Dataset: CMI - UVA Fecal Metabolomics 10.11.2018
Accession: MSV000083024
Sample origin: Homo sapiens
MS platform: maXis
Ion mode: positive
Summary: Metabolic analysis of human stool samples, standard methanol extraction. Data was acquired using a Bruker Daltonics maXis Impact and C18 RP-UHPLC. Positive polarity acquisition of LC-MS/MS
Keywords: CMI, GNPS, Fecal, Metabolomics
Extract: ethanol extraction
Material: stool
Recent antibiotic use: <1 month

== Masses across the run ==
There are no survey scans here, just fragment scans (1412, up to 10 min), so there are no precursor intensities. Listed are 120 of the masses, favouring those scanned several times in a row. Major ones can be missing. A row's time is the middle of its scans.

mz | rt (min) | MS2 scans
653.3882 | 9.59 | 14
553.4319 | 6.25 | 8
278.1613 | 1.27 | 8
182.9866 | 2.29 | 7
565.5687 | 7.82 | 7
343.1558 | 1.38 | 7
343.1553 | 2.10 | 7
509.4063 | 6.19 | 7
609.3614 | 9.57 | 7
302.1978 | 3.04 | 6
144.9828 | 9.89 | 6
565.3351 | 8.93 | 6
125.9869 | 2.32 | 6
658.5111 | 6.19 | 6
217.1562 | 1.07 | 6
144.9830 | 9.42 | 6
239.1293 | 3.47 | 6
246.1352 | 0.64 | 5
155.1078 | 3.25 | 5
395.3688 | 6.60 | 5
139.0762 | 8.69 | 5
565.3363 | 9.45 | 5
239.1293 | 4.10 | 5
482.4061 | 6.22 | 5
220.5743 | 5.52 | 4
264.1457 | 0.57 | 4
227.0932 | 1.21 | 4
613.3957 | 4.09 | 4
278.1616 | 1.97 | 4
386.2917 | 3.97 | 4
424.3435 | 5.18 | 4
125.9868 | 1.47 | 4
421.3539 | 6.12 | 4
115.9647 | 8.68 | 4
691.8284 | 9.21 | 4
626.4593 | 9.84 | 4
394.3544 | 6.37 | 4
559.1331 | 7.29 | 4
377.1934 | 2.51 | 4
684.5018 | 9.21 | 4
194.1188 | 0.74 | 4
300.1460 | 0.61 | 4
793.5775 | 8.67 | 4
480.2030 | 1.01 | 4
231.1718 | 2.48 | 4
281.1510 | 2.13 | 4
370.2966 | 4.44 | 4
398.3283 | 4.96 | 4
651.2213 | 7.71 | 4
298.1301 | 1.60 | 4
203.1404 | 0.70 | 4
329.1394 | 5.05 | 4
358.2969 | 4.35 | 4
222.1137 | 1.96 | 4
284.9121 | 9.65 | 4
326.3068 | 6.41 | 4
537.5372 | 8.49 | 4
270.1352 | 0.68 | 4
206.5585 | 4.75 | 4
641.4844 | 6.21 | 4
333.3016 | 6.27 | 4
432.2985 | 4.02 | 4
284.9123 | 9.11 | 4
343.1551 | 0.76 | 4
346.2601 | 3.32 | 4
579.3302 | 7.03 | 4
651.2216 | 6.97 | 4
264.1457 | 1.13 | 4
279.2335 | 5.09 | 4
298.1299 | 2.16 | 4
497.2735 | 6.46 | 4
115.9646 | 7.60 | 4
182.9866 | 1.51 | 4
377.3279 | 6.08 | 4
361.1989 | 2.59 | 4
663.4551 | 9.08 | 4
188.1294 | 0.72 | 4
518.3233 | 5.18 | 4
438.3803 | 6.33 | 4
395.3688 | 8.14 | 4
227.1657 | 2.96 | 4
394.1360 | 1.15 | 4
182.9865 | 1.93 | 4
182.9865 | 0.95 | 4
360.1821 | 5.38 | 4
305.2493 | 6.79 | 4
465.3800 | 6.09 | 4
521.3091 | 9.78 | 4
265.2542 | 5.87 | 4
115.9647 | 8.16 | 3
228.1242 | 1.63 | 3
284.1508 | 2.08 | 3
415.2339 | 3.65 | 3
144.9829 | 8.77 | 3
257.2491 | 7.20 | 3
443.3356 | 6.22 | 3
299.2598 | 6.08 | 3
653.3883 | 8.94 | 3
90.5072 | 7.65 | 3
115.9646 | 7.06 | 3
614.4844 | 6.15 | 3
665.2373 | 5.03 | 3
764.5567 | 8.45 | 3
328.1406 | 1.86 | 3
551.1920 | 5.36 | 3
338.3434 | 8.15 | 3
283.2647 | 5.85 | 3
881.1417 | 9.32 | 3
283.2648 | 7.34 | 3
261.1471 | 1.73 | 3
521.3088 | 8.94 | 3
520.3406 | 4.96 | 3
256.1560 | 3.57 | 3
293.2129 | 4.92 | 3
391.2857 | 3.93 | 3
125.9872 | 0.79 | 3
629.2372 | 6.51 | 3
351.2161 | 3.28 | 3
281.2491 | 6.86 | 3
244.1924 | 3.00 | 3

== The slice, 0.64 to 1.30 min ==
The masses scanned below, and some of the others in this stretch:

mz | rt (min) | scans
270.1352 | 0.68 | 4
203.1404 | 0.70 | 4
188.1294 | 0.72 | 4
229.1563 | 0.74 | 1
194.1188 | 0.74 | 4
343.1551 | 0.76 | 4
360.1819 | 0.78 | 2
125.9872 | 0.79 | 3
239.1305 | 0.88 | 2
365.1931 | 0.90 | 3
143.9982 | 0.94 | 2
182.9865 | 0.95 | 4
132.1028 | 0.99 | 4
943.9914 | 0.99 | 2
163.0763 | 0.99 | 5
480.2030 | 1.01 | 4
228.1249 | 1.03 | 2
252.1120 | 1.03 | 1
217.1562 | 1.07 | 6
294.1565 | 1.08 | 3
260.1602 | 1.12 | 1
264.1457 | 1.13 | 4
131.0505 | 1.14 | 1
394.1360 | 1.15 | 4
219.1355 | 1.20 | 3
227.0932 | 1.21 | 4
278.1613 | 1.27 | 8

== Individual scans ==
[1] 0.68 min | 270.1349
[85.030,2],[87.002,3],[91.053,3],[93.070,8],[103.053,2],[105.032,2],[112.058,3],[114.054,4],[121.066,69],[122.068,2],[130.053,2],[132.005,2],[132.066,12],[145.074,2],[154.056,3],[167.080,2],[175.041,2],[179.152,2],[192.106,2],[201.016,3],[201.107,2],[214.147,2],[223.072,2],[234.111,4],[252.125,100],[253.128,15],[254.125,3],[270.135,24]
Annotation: Peaks explained: 252.125 C13H18NO4+, 132.066 C5H10NO3+, 121.066 C8H9O+, 93.070 C7H9+. Ion C13H20NO5+, likely [M+H]+ of C13H19NO5; structure open. (p = 0.96)

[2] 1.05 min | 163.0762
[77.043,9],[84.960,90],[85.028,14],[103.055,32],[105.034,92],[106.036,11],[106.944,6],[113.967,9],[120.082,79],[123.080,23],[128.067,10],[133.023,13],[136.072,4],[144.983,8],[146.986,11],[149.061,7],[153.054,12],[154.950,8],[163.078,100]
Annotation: Neutral losses: C2H4O2 to 103.055, C6H6 to 85.028. By mass alone: 103.055 C8H7+, 85.028 C4H5O2+. No formula scored well. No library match.

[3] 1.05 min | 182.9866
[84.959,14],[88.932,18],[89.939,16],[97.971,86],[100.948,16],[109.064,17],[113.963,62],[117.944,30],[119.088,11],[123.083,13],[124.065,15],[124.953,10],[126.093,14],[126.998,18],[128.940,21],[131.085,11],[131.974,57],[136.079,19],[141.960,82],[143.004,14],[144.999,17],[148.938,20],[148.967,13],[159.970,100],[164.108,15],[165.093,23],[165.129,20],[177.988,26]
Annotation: Likely inorganic or metal-containing ion. (p = 0.65)

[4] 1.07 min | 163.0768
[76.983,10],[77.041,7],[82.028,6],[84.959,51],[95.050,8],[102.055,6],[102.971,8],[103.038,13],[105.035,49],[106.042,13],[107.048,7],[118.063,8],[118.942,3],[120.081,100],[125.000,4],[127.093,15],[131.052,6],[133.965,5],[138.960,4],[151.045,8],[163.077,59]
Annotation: By mass alone: 95.050 C6H7O+. No formula scored well. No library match.

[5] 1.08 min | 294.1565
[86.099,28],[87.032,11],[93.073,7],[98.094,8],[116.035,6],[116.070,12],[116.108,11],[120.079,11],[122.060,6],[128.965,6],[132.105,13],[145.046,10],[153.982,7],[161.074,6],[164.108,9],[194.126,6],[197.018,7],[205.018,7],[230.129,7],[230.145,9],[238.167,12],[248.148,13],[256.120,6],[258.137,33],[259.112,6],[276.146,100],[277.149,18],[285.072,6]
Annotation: Neutral losses: H2O to 276.146. Best ion formula, uncertain: C12H24NO7+.

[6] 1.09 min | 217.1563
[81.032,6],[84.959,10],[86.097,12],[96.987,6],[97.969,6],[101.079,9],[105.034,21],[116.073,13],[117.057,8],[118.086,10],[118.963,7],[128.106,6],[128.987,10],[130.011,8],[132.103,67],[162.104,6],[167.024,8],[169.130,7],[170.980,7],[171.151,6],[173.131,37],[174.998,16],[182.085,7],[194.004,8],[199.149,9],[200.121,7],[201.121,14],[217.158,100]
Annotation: By mass alone: 132.103 C6H14NO2+, 86.097 C5H12N+. Often a marker: 86.097 (leucine or isoleucine immonium); isomers are possible. No formula scored well. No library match.

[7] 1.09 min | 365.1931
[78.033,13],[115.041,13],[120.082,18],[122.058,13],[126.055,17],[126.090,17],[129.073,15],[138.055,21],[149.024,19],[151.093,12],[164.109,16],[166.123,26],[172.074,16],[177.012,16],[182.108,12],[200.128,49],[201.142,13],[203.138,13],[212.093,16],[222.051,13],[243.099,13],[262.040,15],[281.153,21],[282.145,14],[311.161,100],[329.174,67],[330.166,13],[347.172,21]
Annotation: Neutral losses: 3 H2O to 311.161, C6H10O5 to 203.138. Best ion formula, uncertain: C15H29N2O8+. This scan alone may not settle the call. (p = 0.79)

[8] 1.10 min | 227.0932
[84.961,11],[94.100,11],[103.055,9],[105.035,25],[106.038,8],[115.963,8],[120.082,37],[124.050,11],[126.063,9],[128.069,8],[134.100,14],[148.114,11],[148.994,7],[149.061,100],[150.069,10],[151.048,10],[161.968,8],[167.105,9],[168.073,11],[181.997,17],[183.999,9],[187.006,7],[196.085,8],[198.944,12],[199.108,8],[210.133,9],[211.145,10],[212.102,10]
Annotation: By mass alone: 120.082 C8H10N+, 103.055 C8H7+. Often a marker: 120.082 (phenylalanine immonium); isomers are possible. No formula scored well. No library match.

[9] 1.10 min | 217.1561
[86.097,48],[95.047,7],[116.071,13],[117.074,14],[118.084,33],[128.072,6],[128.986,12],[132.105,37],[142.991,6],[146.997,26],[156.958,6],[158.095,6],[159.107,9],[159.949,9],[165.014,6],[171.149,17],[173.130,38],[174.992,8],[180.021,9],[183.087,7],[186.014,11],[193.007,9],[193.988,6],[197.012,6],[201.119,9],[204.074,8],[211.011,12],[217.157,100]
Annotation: Neutral losses: CH2O2 to 171.149. Best ion formula, uncertain: C10H21N2O3+. Some main peaks are unassigned, so the spectrum may be mixed.

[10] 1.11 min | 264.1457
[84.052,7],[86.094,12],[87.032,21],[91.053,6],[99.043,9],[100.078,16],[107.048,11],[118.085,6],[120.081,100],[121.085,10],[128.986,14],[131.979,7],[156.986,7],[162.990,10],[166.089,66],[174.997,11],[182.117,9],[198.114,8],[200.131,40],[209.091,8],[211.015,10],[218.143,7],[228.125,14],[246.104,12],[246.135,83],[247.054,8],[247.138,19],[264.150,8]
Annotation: Neutral losses: H2O to 246.135, 2 H2O to 228.125. The ion is C11H22NO6+. This scan alone may not settle the call.

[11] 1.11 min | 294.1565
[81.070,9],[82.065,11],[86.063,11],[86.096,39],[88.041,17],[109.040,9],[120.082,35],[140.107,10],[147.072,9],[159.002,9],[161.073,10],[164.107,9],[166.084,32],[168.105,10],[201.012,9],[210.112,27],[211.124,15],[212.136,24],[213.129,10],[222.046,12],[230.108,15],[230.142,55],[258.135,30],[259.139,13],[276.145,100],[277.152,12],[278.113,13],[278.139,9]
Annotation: Neutral losses: H2O to 276.145, 2 H2O to 258.135. Peaks explained: 276.145 C12H22NO6+, 120.082 C8H10N+, 86.096 C5H12N+. Ion C12H24NO7+, likely [M+H]+ of C12H23NO7; structure open. (p = 0.78)

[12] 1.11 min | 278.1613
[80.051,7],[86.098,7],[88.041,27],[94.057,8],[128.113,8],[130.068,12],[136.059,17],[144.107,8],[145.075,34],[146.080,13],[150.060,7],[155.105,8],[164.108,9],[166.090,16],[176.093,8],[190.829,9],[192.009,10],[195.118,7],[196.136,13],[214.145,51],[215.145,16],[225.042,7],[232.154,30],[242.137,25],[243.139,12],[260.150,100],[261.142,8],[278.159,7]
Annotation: Neutral losses: H2O to 260.150, CH2O2 + H2O to 214.145. Fragment formulas: 260.150 C12H22NO5+, 232.154 C11H22NO4+, 214.145 C11H20NO3+, 176.093 C7H14NO4+, 164.108 C10H14NO+. Ion C12H24NO6+, likely [M+H]+ of C12H23NO6; structure open. (p = 0.79).
Candidates for C12H23NO6 [M+H]+, with the chance of each:
  0.19 O=C(O)CCCCCN1CC(O)C(O)C(O)C1CO
  0.04 CC(C)CC(NCC(=O)CC(O)C(O)CO)C(=O)O (in silico)
  0.04 O=COCCCCCN1CC(O)C(O)C(O)C1CO
  0.73 other

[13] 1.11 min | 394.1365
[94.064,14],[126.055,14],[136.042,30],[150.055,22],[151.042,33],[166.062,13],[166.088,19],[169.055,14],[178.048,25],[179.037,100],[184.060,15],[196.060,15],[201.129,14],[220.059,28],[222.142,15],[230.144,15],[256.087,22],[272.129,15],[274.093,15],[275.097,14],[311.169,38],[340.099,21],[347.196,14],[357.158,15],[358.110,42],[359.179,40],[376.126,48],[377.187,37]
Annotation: Neutral losses: H2O to 376.126. Best ion formula, uncertain: C15H24NO11+.

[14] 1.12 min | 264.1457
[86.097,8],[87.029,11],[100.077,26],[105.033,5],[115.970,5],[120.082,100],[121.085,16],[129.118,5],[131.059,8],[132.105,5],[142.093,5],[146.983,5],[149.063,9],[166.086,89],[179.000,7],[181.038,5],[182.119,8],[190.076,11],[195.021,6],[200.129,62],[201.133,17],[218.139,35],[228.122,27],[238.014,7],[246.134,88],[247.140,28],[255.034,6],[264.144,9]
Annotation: Neutral losses: H2O to 246.134, CH2O2 to 218.139, CH2O2 + H2O to 200.129. Assigned ions: 246.134 C11H20NO5+, 166.086 C9H12NO2+, 120.082 C8H10N+. Ion C11H22NO6+, likely [M+H]+ of C11H21NO6; structure open. (p = 0.83) Likely class: Carboxylic acids and derivatives.

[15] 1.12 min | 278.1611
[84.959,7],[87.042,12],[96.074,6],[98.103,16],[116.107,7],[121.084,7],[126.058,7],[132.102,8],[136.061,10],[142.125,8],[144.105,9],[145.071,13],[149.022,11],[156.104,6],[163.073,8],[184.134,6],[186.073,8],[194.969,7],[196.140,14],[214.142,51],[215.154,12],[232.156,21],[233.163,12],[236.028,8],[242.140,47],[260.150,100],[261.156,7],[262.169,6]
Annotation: Neutral losses: H2O to 260.150, 2 H2O to 242.140, CH2O2 to 232.156. Assigned product ions: 260.150 C12H22NO5+, 242.140 C12H20NO4+. Ion C12H24NO6+, likely [M+H]+ of C12H23NO6; structure open. (p = 0.72)

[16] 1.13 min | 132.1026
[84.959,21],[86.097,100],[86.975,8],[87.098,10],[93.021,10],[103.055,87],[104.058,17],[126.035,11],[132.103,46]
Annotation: Neutral losses: CH2O2 to 86.097. The ion is C6H14NO2+. This scan alone may not settle the call.

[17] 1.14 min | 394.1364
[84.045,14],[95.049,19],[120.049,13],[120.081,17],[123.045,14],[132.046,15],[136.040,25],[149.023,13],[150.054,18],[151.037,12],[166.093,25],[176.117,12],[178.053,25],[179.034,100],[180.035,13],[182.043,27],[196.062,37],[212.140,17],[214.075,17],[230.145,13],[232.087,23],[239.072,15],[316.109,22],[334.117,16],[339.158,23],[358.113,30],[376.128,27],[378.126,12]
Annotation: Neutral losses: 2 H2O to 358.113. The ion is C15H24NO11+. This scan alone may not settle the call.

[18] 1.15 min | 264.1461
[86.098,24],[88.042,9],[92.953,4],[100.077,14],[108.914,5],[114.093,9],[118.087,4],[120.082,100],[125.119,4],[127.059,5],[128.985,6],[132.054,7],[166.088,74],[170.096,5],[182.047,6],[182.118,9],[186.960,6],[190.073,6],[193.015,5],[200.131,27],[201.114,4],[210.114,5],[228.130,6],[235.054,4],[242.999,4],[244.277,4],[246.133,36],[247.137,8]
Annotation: The ion is C11H22NO6+. This scan alone may not settle the call. (p = 0.93)

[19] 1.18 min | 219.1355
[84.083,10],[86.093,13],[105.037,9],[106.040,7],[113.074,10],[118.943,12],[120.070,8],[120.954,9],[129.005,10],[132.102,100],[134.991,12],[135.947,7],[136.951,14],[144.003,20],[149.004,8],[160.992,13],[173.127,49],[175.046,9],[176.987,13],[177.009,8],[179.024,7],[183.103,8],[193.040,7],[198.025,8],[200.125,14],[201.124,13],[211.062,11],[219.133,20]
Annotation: Neutral losses: H2O to 201.124. Ion C9H19N2O4+, likely [M+H]+ of C9H18N2O4; structure open.

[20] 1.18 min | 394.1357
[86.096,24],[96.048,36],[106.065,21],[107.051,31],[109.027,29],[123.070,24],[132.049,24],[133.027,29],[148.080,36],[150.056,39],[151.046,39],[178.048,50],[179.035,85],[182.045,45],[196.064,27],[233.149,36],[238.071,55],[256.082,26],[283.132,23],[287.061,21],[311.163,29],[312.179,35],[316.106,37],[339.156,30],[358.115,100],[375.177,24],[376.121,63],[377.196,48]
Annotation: Neutral losses: 2 H2O to 358.115. The ion is C15H24NO11+. This scan alone may not settle the call.

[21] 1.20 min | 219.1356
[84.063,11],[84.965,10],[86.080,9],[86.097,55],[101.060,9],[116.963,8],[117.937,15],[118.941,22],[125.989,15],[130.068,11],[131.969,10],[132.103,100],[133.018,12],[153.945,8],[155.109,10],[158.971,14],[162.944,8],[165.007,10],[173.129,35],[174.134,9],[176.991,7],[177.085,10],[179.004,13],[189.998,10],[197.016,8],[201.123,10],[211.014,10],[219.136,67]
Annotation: Ion C9H19N2O4+, likely [M+H]+ of C9H18N2O4; structure open. (p = 0.96).
Candidates for C9H18N2O4 [M+H]+, with the chance of each:
  0.43 Serylleucine, CC(C)CC(NC(=O)C(N)CO)C(=O)O
  0.13 Ser-Ile, CCC(C)C(NC(=O)C(N)CO)C(=O)O
  0.04 CC(C)CC(NC(=O)C(O)CN)C(=O)O
  0.40 other

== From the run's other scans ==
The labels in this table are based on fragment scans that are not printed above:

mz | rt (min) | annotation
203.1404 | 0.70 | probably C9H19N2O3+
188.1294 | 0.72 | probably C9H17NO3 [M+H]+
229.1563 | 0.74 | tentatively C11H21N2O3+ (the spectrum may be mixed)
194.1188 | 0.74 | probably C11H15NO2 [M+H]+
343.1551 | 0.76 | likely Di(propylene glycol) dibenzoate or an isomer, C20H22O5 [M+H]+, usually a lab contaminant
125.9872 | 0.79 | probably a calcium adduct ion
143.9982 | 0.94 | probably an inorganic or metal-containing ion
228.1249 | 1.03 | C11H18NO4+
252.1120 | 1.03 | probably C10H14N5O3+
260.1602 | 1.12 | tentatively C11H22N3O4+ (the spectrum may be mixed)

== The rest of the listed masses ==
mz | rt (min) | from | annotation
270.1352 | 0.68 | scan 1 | probably C13H19NO5 [M+H]+
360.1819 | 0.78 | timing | probably [M+NH4]+ of the molecule that gives 343.1551 (likely Di(propylene glycol) dibenzoate or an isomer), usually a lab contaminant
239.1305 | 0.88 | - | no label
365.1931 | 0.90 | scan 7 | tentatively C15H29N2O8+
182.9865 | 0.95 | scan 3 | probably an inorganic or metal-containing ion
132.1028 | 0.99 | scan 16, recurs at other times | probably C6H14NO2+ (perhaps background, or a peak's tail)
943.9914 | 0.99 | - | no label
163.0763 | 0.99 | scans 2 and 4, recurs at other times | no label (perhaps background, or a peak's tail)
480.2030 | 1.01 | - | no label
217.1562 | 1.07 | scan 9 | tentatively C10H21N2O3+ (the spectrum may be mixed)
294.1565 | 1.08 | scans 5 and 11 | probably C12H23NO7 [M+H]+
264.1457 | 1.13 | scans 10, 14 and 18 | probably C11H21NO6 [M+H]+
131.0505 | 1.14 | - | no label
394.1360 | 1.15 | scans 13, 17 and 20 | tentatively C15H24NO11+
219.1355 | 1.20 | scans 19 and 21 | probably C9H18N2O4 [M+H]+
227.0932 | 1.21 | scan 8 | no label
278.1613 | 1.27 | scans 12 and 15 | probably C12H23NO6 [M+H]+

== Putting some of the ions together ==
- At 0.76 min, 2 masses probably come from one molecule, likely Di(propylene glycol) dibenzoate or an isomer (C20H22O5), usually a lab contaminant: 343.1551 [M+H]+ and 360.1819 [M+NH4]+.